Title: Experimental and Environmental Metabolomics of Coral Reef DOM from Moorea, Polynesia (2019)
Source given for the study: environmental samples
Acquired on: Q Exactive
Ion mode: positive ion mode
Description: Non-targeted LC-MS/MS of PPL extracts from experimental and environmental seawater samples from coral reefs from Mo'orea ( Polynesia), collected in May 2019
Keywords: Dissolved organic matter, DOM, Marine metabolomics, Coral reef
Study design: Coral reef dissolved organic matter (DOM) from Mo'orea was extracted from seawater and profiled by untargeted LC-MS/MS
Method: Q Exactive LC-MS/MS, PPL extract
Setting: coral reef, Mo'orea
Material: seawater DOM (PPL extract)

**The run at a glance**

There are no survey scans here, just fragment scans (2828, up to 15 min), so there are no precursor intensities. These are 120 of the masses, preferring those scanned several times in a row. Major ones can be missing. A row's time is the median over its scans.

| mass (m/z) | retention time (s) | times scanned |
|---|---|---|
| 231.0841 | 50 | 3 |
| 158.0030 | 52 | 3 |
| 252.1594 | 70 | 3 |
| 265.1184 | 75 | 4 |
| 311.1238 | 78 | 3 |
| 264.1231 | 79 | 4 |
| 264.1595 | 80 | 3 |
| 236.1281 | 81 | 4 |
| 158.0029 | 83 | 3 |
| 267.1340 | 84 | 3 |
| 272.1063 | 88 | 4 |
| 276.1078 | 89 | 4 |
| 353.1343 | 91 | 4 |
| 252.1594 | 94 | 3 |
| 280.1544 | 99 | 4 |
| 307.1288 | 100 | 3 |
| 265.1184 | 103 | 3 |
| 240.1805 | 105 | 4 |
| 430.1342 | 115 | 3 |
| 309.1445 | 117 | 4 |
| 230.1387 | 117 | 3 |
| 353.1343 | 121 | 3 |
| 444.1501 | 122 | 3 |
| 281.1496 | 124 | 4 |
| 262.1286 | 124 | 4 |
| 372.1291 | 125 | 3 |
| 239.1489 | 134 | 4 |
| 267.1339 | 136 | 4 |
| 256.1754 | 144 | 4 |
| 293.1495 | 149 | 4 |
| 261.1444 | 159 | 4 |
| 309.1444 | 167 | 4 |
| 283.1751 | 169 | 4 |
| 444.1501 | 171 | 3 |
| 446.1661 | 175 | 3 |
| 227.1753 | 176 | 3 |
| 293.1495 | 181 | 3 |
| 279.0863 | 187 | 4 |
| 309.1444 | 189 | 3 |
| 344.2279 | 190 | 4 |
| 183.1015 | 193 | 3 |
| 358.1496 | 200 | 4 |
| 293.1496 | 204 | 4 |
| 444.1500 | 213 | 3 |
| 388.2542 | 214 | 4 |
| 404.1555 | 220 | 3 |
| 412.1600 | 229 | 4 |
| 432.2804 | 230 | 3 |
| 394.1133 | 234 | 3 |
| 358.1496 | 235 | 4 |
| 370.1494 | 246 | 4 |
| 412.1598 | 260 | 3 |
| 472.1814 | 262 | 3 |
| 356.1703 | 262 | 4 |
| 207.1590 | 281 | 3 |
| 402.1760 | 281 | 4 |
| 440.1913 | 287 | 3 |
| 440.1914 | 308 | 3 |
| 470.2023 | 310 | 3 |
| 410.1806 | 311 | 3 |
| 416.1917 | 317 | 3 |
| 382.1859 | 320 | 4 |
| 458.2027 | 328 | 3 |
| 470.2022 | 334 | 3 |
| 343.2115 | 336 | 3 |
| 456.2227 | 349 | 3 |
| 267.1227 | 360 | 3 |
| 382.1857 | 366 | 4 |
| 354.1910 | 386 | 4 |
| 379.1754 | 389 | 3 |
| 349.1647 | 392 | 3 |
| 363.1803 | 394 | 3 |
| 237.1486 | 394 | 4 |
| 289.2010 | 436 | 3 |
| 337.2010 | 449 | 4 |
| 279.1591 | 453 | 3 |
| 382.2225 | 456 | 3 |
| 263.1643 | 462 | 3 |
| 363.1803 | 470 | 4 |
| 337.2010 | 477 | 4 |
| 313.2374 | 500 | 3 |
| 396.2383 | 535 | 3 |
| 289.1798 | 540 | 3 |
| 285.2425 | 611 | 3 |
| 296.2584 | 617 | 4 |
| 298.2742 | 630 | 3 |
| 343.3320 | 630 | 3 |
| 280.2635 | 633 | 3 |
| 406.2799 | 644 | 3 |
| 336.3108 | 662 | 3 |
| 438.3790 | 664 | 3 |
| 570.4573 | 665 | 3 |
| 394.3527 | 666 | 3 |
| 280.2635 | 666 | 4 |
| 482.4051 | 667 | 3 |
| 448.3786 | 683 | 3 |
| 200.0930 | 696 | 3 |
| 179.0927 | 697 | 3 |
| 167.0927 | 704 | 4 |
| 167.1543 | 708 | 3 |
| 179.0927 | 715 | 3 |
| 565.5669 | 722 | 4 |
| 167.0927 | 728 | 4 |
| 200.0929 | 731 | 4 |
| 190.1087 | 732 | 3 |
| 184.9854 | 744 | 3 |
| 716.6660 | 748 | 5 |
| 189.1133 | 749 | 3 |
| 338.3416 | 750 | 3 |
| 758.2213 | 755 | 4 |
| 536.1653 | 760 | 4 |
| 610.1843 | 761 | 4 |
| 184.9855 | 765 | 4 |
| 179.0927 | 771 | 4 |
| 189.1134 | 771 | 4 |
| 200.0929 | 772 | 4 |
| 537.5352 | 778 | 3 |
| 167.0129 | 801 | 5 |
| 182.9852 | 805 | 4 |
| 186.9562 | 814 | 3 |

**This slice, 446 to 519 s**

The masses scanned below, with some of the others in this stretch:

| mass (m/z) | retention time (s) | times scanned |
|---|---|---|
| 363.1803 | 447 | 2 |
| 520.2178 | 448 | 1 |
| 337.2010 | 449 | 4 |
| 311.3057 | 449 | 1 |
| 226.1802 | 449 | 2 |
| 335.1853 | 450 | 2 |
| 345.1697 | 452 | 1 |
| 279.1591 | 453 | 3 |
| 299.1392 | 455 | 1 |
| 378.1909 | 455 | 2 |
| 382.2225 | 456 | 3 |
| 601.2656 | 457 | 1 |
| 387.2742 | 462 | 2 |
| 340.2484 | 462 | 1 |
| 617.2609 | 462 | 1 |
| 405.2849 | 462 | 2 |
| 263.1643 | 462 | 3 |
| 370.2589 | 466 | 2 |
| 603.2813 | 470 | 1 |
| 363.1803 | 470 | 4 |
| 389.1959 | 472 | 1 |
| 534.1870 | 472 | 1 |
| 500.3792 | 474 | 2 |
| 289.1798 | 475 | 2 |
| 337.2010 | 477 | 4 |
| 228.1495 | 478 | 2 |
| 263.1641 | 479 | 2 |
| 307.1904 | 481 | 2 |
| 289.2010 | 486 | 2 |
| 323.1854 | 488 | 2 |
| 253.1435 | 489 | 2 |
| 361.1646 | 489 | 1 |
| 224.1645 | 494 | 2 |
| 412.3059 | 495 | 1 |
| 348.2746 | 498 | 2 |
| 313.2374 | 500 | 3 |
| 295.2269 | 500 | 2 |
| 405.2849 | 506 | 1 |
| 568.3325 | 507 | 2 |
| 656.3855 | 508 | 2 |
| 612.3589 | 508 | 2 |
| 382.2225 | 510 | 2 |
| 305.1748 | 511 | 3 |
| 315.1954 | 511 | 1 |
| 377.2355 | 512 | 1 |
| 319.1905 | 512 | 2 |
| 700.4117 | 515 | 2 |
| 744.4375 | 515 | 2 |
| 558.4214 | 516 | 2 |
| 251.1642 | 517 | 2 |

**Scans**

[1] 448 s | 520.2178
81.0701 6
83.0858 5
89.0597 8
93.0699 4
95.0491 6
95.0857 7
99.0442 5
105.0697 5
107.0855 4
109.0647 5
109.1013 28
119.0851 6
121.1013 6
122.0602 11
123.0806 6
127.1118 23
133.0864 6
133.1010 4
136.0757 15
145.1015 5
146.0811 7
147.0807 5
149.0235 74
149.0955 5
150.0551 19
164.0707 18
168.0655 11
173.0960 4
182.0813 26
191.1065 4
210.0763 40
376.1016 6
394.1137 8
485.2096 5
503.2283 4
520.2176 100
Ion formula probably C26H34NO10+. Estimated probability 0.64.
Fragment ions: 81.0701 C6H9+; 83.0858 C6H11+; 89.0597 C4H9O2+; 93.0699 C7H9+; 95.0491 C6H7O+; 95.0857 C7H11+; 99.0442 C5H7O2+; 105.0697 C8H9+; 107.0855 C8H11+; 109.0647 C7H9O+; 109.1013 C8H13+; 119.0851 C9H11+; 121.1013 C9H13+; 122.0602 C7H8NO+; 123.0806 C8H11O+; 127.1118 C8H15O+; 133.0864 C6H13O3+; 133.1010 C10H13+; 136.0757 C8H10NO+; 145.1015 C11H13+; 146.0811 C6H12NO3+; 147.0807 C10H11O+; 149.0235 C8H5O3+; 149.0955 C10H13O+; 150.0551 C8H8NO2+; 164.0707 C9H10NO2+; 168.0655 C8H10NO3+; 173.0960 C12H13O+; 182.0813 C9H12NO3+; 191.1065 C12H15O2+; 210.0763 C10H12NO4+; 394.1137 C18H20NO9+ (loss of C8H14O); 520.2176 precursor

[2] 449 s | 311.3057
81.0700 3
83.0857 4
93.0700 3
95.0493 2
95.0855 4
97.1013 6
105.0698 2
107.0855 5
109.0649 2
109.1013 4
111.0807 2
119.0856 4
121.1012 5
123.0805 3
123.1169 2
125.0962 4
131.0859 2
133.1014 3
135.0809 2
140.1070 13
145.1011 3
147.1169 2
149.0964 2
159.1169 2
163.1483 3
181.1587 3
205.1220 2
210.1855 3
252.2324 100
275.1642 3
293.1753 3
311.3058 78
Ion formula C19H39N2O+; adduct and structure open. Estimated probability 0.97.
Fragment ions: 95.0855 C7H11+; 97.1013 C7H13+; 107.0855 C8H11+; 121.1012 C9H13+; 125.0962 C8H13O+ (loss of C11H26N2); 140.1070 C8H14NO+ (loss of C11H25N); 252.2324 C16H30NO+ (loss of C3H9N); 311.3058 precursor

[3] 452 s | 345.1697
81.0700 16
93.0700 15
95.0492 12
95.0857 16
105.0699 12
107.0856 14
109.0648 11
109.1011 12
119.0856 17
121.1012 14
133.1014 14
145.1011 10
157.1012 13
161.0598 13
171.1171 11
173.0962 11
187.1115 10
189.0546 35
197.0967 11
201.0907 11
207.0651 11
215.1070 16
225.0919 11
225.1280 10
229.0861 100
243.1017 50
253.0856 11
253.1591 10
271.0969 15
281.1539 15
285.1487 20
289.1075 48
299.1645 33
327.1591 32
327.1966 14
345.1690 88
Ion formula C20H25O5+; adduct and structure open. Estimated probability 1.00.
Fragment ions: 81.0700 C6H9+; 93.0700 C7H9+; 95.0492 C6H7O+; 95.0857 C7H11+; 105.0699 C8H9+; 107.0856 C8H11+; 109.0648 C7H9O+; 109.1011 C8H13+; 119.0856 C9H11+; 121.1012 C9H13+; 133.1014 C10H13+; 145.1011 C11H13+; 157.1012 C12H13+ (loss of C8H12O5); 161.0598 C10H9O2+ (loss of C10H16O3); 171.1171 C13H15+ (loss of C7H10O5); 173.0962 C12H13O+ (loss of C8H12O4); 187.1115 C13H15O+ (loss of C7H10O4); 189.0546 C11H9O3+ (loss of C9H16O2); 197.0967 C14H13O+ (loss of C6H12O4); 201.0907 C13H13O2+ (loss of C7H12O3); 207.0651 C11H11O4+ (loss of C9H14O); 215.1070 C14H15O2+ (loss of C6H10O3); 225.0919 C15H13O2+ (loss of C5H12O3); 225.1280 C16H17O+ (loss of C4H8O4); 229.0861 C14H13O3+ (loss of C6H12O2); 243.1017 C15H15O3+ (loss of C5H10O2); 253.1591 C18H21O+ (loss of C2H4O4); 271.0969 C16H15O4+ (loss of C4H10O); 281.1539 C19H21O2+ (loss of CH2O2 + H2O); 285.1487 C18H21O3+ (loss of C2H4O2); 289.1075 C16H17O5+ (loss of C4H8); 299.1645 C19H23O3+ (loss of CH2O2); 327.1591 C20H23O4+ (loss of H2O); 345.1690 precursor

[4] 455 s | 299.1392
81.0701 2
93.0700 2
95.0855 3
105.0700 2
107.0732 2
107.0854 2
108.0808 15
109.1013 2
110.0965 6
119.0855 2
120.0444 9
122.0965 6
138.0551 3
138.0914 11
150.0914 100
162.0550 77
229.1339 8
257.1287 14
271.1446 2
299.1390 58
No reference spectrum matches. Tentative formulas, best first: C17H19N2O3+ 0.86. If right, neutral C17H18N2O3, [M+H]+. Assuming C17H19N2O3+: assigned product ions: 257.1287 C15H17N2O2+, 229.1339 C14H17N2O+, 162.0550 C9H8NO2+, 150.0914 C9H12NO+, 138.0914 C8H12NO+, 122.0965 C8H12N+, 120.0444 C7H6NO+, 110.0965 C7H12N+, 108.0808 C7H10N+. Mass differences fit C2H2O to 257.1287.

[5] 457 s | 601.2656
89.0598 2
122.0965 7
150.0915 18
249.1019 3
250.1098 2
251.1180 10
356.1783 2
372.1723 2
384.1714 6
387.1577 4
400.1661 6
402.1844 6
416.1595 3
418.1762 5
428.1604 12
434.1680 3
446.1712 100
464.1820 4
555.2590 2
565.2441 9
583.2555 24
C33H37N4O7+; most likely C33H36N4O7 as [M+H]+. No structure assigned. Estimated probability 0.96. Likely class: Tetrapyrroles and derivatives.
Fragment ions: 122.0965 C8H12N+; 150.0915 C9H12NO+; 251.1180 C16H15N2O+; 384.1714 C24H22N3O2+; 400.1661 C24H22N3O3+; 402.1844 C29H24NO+ (loss of C4H13N3O6); 418.1762 C24H24N3O4+ (loss of C9H13NO3); 428.1604 C25H22N3O4+ (loss of C8H15NO3); 446.1712 C25H24N3O5+ (loss of C8H13NO2); 464.1820 C25H26N3O6+ (loss of C8H11NO); 565.2441 C33H33N4O5+ (loss of 2 H2O); 583.2555 C33H35N4O6+ (loss of H2O)

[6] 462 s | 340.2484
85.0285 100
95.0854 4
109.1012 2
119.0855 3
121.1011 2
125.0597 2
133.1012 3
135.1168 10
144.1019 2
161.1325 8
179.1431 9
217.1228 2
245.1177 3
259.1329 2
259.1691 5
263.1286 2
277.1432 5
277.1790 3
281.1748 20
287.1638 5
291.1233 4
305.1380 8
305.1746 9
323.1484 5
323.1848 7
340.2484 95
acylcarnitine; CAR 12:2; C19H33NO4; [M+H]+.
Fragment ions: 85.0285 C4H5O2+; 135.1168 C10H15+; 161.1325 C12H17+ (loss of C7H17NO4); 179.1431 C12H19O+ (loss of C7H15NO3); 259.1691 C17H23O2+; 281.1748 C16H25O4+ (loss of C3H9N); 340.2484 precursor

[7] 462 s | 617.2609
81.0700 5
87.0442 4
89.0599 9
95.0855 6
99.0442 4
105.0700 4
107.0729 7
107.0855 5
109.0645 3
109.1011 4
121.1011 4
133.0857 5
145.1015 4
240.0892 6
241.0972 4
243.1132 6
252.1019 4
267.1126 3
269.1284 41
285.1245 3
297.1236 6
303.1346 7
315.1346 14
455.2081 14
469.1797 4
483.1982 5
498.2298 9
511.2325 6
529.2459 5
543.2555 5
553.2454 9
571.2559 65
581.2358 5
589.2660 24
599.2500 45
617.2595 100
C33H37N4O8+; most likely C33H36N4O8 as [M+H]+. No structure assigned. Estimated probability 0.95.
Fragment ions: 81.0700 C6H9+; 87.0442 C4H7O2+; 95.0855 C7H11+; 99.0442 C5H7O2+; 105.0700 C8H9+; 107.0729 C7H9N+•; 107.0855 C8H11+; 109.0645 C7H9O+; 109.1011 C8H13+; 121.1011 C9H13+; 145.1015 C11H13+; 241.0972 C14H13N2O2+; 243.1132 C14H15N2O2+; 252.1019 C16H14NO2+; 267.1126 C16H15N2O2+; 269.1284 C16H17N2O2+; 285.1245 C16H17N2O3+; 297.1236 C17H17N2O3+; 303.1346 C16H19N2O4+; 315.1346 C17H19N2O4+; 455.2081 C27H27N4O3+ (loss of C6H10O5); 511.2325 C29H35O8+ (loss of C4H2N4); 553.2454 C32H33N4O5+ (loss of CH2O2 + H2O); 571.2559 C32H35N4O6+ (loss of CH2O2); 589.2660 C32H37N4O7+ (loss of CO); 599.2500 C33H35N4O7+ (loss of H2O); 617.2595 precursor
Possible structures for C33H36N4O8 [M+H]+ (probability): CC(=O)C1=C(C)C(=O)NC1=Cc1[nH]c(Cc2[nH]c(C=C3NC(=O)C(C)=C3C(C)=O)c(C)c2CCC(=O)O)c(CCC(=O)O)c1C: 0.12; CC=C1C(C=c2[nH]c(=Cc3[nH]c(C=C4NC(=O)C(CC(=O)O)=C4C)c(C)c3CCC(=O)O)c(CCC(=O)O)c2C)=NC(=O)C1C (in silico): 0.09; not listed: 0.79

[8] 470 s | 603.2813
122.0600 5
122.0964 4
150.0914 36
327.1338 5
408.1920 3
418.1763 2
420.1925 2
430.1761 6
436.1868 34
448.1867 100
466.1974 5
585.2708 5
C33H39N4O7+; most likely C33H38N4O7 as [M+H]+. No structure assigned. Estimated probability 0.99.
Fragment ions: 122.0600 C7H8NO+; 122.0964 C8H12N+; 150.0914 C9H12NO+; 327.1338 C18H19N2O4+; 430.1761 C25H24N3O4+ (loss of C8H15NO3); 436.1868 C24H26N3O5+ (loss of C9H13NO2); 448.1867 C25H26N3O5+ (loss of C8H13NO2); 466.1974 C25H28N3O6+ (loss of C8H11NO); 585.2708 C33H37N4O6+ (loss of H2O)
Possible structures for C33H38N4O7 [M+H]+ (probability): CCc1c(Cc2[nH]c3c(c2C)C(=O)CC3=C2N=C(C=C3NC(=O)C(C(O)CO)=C3C)C(C)C2CCC(=O)O)[nH]c(C=O)c1C (in silico): 0.15; not listed: 0.85

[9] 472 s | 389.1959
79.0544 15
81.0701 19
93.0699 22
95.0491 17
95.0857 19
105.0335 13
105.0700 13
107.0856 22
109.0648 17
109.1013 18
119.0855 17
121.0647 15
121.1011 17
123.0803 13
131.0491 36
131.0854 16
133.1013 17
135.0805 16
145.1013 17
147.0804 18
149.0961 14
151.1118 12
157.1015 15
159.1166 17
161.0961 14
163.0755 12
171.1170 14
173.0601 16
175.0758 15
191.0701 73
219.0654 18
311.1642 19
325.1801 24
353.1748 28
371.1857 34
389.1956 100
Ion formula C22H29O6+; adduct and structure open. Estimated probability 1.00.
Fragment ions: 79.0544 C6H7+; 81.0701 C6H9+; 93.0699 C7H9+; 95.0491 C6H7O+; 95.0857 C7H11+; 105.0335 C7H5O+; 105.0700 C8H9+; 107.0856 C8H11+; 109.0648 C7H9O+; 109.1013 C8H13+; 119.0855 C9H11+; 121.0647 C8H9O+; 121.1011 C9H13+; 123.0803 C8H11O+; 131.0491 C9H7O+; 131.0854 C10H11+; 133.1013 C10H13+; 135.0805 C9H11O+; 145.1013 C11H13+; 147.0804 C10H11O+; 149.0961 C10H13O+; 151.1118 C10H15O+; 157.1015 C12H13+; 159.1166 C12H15+; 161.0961 C11H13O+; 163.0755 C10H11O2+; 171.1170 C13H15+; 173.0601 C11H9O2+; 175.0758 C11H11O2+; 191.0701 C11H11O3+ (loss of C11H18O3); 219.0654 C12H11O4+ (loss of C10H18O2); 311.1642 C20H23O3+ (loss of C2H6O3); 325.1801 C21H25O3+ (loss of CH2O2 + H2O); 353.1748 C22H25O4+ (loss of 2 H2O); 371.1857 C22H27O5+ (loss of H2O); 389.1956 precursor

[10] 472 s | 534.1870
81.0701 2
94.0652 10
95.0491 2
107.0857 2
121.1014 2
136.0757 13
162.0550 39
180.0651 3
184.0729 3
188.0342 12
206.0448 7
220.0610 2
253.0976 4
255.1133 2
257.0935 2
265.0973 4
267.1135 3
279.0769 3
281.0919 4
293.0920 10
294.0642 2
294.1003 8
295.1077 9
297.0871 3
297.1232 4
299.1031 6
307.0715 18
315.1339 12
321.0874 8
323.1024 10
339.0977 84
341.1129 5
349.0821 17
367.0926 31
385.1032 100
C28H28N3O8+; most likely C28H27N3O8 as [M+H]+. No structure assigned. Estimated probability 0.91.
Fragment ions: 94.0652 C6H8N+; 136.0757 C8H10NO+; 162.0550 C9H8NO2+; 188.0342 C10H6NO3+; 206.0448 C10H8NO4+; 253.0976 C15H13N2O2+; 293.0920 C17H13N2O3+; 295.1077 C17H15N2O3+; 299.1031 C16H15N2O4+; 307.0715 C17H11N2O4+; 315.1339 C17H19N2O4+; 321.0874 C18H13N2O4+; 323.1024 C18H15N2O4+; 339.0977 C18H15N2O5+ (loss of C10H13NO3); 341.1129 C18H17N2O5+ (loss of C10H11NO3); 349.0821 C19H13N2O5+ (loss of C9H15NO3); 367.0926 C19H15N2O6+ (loss of C9H13NO2); 385.1032 C19H17N2O7+ (loss of C9H11NO)

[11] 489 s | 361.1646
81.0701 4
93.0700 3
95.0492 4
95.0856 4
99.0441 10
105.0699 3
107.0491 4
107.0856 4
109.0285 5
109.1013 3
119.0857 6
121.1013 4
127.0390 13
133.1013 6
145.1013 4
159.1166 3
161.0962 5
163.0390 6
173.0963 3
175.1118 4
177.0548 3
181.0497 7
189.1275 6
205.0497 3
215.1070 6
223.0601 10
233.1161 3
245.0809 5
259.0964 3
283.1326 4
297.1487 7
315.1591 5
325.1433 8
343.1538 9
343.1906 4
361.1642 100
C20H25O6+; most likely C20H24O6 as [M+H]+. No structure assigned. Estimated probability 0.72.
Fragment ions: 81.0701 C6H9+; 93.0700 C7H9+; 95.0492 C6H7O+; 95.0856 C7H11+; 99.0441 C5H7O2+; 105.0699 C8H9+; 107.0491 C7H7O+; 107.0856 C8H11+; 109.0285 C6H5O2+; 109.1013 C8H13+; 119.0857 C9H11+; 121.1013 C9H13+; 127.0390 C6H7O3+; 133.1013 C10H13+; 145.1013 C11H13+; 159.1166 C12H15+; 161.0962 C11H13O+; 163.0390 C9H7O3+ (loss of C11H18O3); 173.0963 C12H13O+ (loss of C8H12O5); 175.1118 C12H15O+ (loss of C8H10O5); 177.0548 C10H9O3+ (loss of C10H16O3); 181.0497 C9H9O4+ (loss of C11H16O2); 189.1275 C13H17O+ (loss of C7H8O5); 205.0497 C11H9O4+ (loss of C9H16O2); 215.1070 C14H15O2+ (loss of C6H10O4); 223.0601 C11H11O5+ (loss of C9H14O); 245.0809 C14H13O4+ (loss of C6H12O2); 259.0964 C15H15O4+ (loss of C5H10O2); 283.1326 C18H19O3+ (loss of C2H6O3); 297.1487 C19H21O3+ (loss of CH2O2 + H2O); 315.1591 C19H23O4+ (loss of CH2O2); 325.1433 C20H21O4+ (loss of 2 H2O); 343.1538 C20H23O5+ (loss of H2O); 361.1642 precursor

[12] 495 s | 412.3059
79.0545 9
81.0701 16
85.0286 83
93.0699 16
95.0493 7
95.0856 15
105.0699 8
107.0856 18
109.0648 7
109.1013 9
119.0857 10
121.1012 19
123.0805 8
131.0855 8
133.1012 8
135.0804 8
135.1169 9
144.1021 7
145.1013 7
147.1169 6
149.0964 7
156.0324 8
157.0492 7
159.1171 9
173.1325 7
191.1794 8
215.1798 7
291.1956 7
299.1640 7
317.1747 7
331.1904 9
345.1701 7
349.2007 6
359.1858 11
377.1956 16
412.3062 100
Level 3: CAR 16:2;O | C23H41NO5 | [M+H]+.
Fragment ions: 79.0545 C6H7+; 81.0701 C6H9+; 85.0286 C4H5O2+; 93.0699 C7H9+; 95.0493 C6H7O+; 95.0856 C7H11+; 105.0699 C8H9+; 107.0856 C8H11+; 109.0648 C7H9O+; 109.1013 C8H13+; 119.0857 C9H11+; 121.1012 C9H13+; 123.0805 C8H11O+; 131.0855 C10H11+; 133.1012 C10H13+; 135.0804 C9H11O+; 135.1169 C10H15+; 144.1021 C7H14NO2+; 145.1013 C11H13+; 147.1169 C11H15+; 149.0964 C10H13O+; 157.0492 C7H9O4+; 159.1171 C12H15+; 173.1325 C13H17+; 191.1794 C14H23+; 215.1798 C16H23+; 412.3062 precursor

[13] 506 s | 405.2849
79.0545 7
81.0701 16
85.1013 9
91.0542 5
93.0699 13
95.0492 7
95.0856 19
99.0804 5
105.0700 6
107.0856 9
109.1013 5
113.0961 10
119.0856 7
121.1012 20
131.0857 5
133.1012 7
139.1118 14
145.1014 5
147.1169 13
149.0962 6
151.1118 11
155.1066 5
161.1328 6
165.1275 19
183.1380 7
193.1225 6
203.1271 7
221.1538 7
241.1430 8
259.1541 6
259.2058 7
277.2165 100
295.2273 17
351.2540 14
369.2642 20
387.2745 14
Tentatively the lipid MG 18:1;O3 (C21H40O7, [M+H]+). Estimated probability 0.54.
Fragment ions: 79.0545 C6H7+; 81.0701 C6H9+; 85.1013 C6H13+; 91.0542 C7H7+; 93.0699 C7H9+; 95.0492 C6H7O+; 95.0856 C7H11+; 99.0804 C6H11O+; 105.0700 C8H9+; 107.0856 C8H11+; 109.1013 C8H13+; 113.0961 C7H13O+; 119.0856 C9H11+; 121.1012 C9H13+; 131.0857 C10H11+; 133.1012 C10H13+; 139.1118 C9H15O+; 145.1014 C11H13+; 147.1169 C11H15+; 149.0962 C10H13O+; 151.1118 C10H15O+; 155.1066 C9H15O2+; 161.1328 C12H17+; 165.1275 C11H17O+; 183.1380 C11H19O2+; 193.1225 C12H17O2+; 203.1271 C10H19O4+; 221.1538 C14H21O2+; 259.1541 C13H23O5+ (loss of C8H18O2); 259.2058 C18H27O+; 277.2165 C18H29O2+; 295.2273 C18H31O3+; 351.2540 C21H35O4+ (loss of 3 H2O); 369.2642 C21H37O5+ (loss of 2 H2O); 387.2745 C21H39O6+ (loss of H2O)

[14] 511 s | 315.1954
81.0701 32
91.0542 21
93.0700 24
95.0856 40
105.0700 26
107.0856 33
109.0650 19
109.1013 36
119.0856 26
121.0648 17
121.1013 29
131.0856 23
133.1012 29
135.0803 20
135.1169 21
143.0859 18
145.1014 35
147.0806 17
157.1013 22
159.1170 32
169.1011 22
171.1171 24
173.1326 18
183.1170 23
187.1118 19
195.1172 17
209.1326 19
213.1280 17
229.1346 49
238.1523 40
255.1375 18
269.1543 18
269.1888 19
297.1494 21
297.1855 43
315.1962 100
Ion formula C20H27O3+; adduct and structure open. Estimated probability 1.00.
Fragment ions: 81.0701 C6H9+; 91.0542 C7H7+; 93.0700 C7H9+; 95.0856 C7H11+; 105.0700 C8H9+; 107.0856 C8H11+; 109.0650 C7H9O+; 109.1013 C8H13+; 119.0856 C9H11+ (loss of C11H16O3); 121.0648 C8H9O+ (loss of C12H18O2); 121.1013 C9H13+ (loss of C11H14O3); 131.0856 C10H11+ (loss of C10H16O3); 133.1012 C10H13+ (loss of C10H14O3); 135.0803 C9H11O+ (loss of C11H16O2); 135.1169 C10H15+ (loss of C10H12O3); 143.0859 C11H11+ (loss of C9H16O3); 145.1014 C11H13+ (loss of C9H14O3); 147.0806 C10H11O+ (loss of C10H16O2); 157.1013 C12H13+ (loss of C8H14O3); 159.1170 C12H15+ (loss of C8H12O3); 169.1011 C13H13+ (loss of C7H14O3); 171.1171 C13H15+ (loss of C7H12O3); 173.1326 C13H17+ (loss of C7H10O3); 183.1170 C14H15+ (loss of C6H12O3); 187.1118 C13H15O+ (loss of C7H12O2); 195.1172 C15H15+ (loss of C5H12O3); 209.1326 C16H17+ (loss of C4H10O3); 213.1280 C15H17O+ (loss of C5H10O2); 255.1375 C17H19O2+ (loss of C3H8O); 269.1543 C18H21O2+ (loss of C2H6O); 297.1855 C20H25O2+ (loss of H2O); 315.1962 precursor

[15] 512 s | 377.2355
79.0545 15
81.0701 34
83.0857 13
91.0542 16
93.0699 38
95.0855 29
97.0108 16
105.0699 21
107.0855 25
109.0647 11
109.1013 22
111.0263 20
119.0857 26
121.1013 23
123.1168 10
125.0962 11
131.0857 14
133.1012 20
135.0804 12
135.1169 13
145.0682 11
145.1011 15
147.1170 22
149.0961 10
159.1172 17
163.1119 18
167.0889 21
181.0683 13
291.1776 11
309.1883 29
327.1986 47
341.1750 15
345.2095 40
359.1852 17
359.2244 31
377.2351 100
Ion formula probably C19H37O5S+. This spectrum alone may not be enough to confirm it. Estimated probability 0.57.
Fragment ions: 79.0545 C6H7+; 81.0701 C6H9+; 83.0857 C6H11+; 91.0542 C7H7+; 93.0699 C7H9+; 95.0855 C7H11+; 97.0108 C5H5S+; 105.0699 C8H9+; 107.0855 C8H11+; 109.0647 C7H9O+; 109.1013 C8H13+; 111.0263 C6H7S+; 119.0857 C9H11+; 121.1013 C9H13+; 123.1168 C9H15+; 125.0962 C8H13O+; 131.0857 C10H11+; 133.1012 C10H13+; 135.0804 C9H11O+; 135.1169 C10H15+; 145.0682 C7H13OS+; 145.1011 C11H13+; 147.1170 C11H15+; 149.0961 C10H13O+; 159.1172 C12H15+; 163.1119 C11H15O+; 167.0889 C10H15S+; 181.0683 C10H13OS+; 291.1776 C18H27OS+; 309.1883 C18H29O2S+; 327.1986 C18H31O3S+; 345.2095 C18H33O4S+ (loss of CH4O); 359.2244 C19H35O4S+ (loss of H2O); 377.2351 precursor

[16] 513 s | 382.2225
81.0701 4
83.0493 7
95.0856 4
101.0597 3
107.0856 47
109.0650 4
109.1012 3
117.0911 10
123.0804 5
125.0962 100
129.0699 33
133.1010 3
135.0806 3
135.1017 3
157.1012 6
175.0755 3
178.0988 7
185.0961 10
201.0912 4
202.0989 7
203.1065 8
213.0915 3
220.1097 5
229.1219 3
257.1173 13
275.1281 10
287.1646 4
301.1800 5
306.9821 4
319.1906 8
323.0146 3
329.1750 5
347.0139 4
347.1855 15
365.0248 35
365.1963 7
C20H32NO6+; most likely C20H28O6 as [M+NH4]+. No structure assigned. Estimated probability 0.95.
Fragment ions: 81.0701 C6H9+; 83.0493 C5H7O+; 107.0856 C8H11+; 109.0650 C7H9O+; 117.0911 C6H13O2+; 123.0804 C8H11O+; 125.0962 C8H13O+; 129.0699 C10H9+; 157.1012 C12H13+; 185.0961 C13H13O+; 203.1065 C13H15O2+ (loss of C7H17NO4); 301.1800 C19H25O3+; 319.1906 C19H27O4+ (loss of CH5NO2); 329.1750 C20H25O4+ (loss of 2 H2O + NH3); 347.1855 C20H27O5+ (loss of H2O + NH3); 365.1963 C20H29O6+ (loss of NH3)

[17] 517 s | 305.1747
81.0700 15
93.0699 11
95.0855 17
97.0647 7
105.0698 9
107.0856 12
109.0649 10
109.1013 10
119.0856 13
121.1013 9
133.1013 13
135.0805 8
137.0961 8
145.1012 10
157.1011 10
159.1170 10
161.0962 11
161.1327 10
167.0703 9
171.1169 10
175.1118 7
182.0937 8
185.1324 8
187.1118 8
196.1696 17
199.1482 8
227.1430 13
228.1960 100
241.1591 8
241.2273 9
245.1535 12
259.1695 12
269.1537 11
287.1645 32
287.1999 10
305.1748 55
Ion formula C18H25O4+; adduct and structure open. Estimated probability 1.00.
Fragment ions: 81.0700 C6H9+; 93.0699 C7H9+; 95.0855 C7H11+; 97.0647 C6H9O+; 105.0698 C8H9+; 107.0856 C8H11+ (loss of C10H14O4); 109.0649 C7H9O+ (loss of C11H16O3); 109.1013 C8H13+ (loss of C10H12O4); 119.0856 C9H11+ (loss of C9H14O4); 121.1013 C9H13+ (loss of C9H12O4); 133.1013 C10H13+ (loss of C8H12O4); 135.0805 C9H11O+ (loss of C9H14O3); 137.0961 C9H13O+ (loss of C9H12O3); 145.1012 C11H13+ (loss of C7H12O4); 157.1011 C12H13+ (loss of C6H12O4); 159.1170 C12H15+ (loss of C6H10O4); 161.0962 C11H13O+ (loss of C7H12O3); 161.1327 C12H17+ (loss of C6H8O4); 167.0703 C9H11O3+ (loss of C9H14O); 171.1169 C13H15+ (loss of C5H10O4); 175.1118 C12H15O+ (loss of C6H10O3); 185.1324 C14H17+ (loss of C4H8O4); 187.1118 C13H15O+ (loss of C5H10O3); 199.1482 C15H19+ (loss of C3H6O4); 227.1430 C16H19O+ (loss of C2H6O3); 241.1591 C17H21O+ (loss of CH2O2 + H2O); 245.1535 C16H21O2+ (loss of C2H4O2); 259.1695 C17H23O2+ (loss of CH2O2); 269.1537 C18H21O2+ (loss of 2 H2O); 287.1645 C18H23O3+ (loss of H2O); 305.1748 precursor

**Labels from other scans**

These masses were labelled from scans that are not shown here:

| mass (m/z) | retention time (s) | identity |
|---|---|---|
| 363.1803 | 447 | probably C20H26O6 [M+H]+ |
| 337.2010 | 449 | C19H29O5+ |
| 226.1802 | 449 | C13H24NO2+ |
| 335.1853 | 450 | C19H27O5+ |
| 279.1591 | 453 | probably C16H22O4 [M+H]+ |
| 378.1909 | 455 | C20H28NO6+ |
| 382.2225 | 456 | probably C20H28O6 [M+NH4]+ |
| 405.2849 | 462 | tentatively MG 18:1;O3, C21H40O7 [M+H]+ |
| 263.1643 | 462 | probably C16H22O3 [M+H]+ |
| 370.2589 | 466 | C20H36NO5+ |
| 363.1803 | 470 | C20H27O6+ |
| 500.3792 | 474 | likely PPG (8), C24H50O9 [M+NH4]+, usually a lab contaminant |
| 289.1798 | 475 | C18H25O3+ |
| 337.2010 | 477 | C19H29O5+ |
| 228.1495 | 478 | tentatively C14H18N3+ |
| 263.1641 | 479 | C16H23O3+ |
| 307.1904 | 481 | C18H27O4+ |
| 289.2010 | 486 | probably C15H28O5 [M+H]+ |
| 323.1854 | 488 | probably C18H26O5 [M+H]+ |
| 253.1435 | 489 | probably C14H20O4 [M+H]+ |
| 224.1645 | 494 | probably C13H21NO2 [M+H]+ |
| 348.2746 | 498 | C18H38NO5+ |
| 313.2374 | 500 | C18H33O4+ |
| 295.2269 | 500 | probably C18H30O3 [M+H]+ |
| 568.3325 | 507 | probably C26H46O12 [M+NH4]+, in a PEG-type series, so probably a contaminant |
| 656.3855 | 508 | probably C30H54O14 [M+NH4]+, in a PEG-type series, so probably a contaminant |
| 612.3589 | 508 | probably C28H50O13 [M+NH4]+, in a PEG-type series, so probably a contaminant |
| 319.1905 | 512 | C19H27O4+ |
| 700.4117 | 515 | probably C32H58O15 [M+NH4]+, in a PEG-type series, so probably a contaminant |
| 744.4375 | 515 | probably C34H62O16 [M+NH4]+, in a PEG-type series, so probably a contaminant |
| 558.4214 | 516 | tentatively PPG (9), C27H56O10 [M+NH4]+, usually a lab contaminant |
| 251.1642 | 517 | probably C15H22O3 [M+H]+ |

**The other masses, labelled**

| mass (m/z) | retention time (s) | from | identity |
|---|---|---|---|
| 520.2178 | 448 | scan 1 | tentatively C26H34NO10+ |
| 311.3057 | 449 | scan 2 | C19H39N2O+ |
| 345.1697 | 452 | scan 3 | C20H25O5+ |
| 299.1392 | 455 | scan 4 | no label |
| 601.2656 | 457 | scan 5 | probably C33H36N4O7 [M+H]+ |
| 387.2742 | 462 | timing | probably [M+H-H2O]+ of the molecule that gives 405.2849 (tentatively MG 18:1;O3) |
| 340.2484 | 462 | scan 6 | CAR 12:2, C19H33NO4 [M+H]+ |
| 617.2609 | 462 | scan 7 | probably C33H36N4O8 [M+H]+ |
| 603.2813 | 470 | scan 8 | probably C33H38N4O7 [M+H]+ |
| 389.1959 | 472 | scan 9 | C22H29O6+ |
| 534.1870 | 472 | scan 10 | probably C28H27N3O8 [M+H]+ |
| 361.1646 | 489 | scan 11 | probably C20H24O6 [M+H]+ |
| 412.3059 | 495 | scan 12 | CAR 16:2;O, C23H41NO5 [M+H]+ |
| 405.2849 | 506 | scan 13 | tentatively MG 18:1;O3, C21H40O7 [M+H]+ |
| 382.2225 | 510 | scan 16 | probably C20H28O6 [M+NH4]+ |
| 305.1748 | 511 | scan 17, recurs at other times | C18H25O4+ (perhaps background, or a peak's tail) |
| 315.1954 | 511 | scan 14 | C20H27O3+ |
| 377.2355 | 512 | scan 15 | tentatively C19H37O5S+ |

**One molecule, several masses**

- At 462 s, 2 masses probably come from one molecule, tentatively MG 18:1;O3 (C21H40O7): 405.2849 [M+H]+ and 387.2742 [M+H-H2O]+.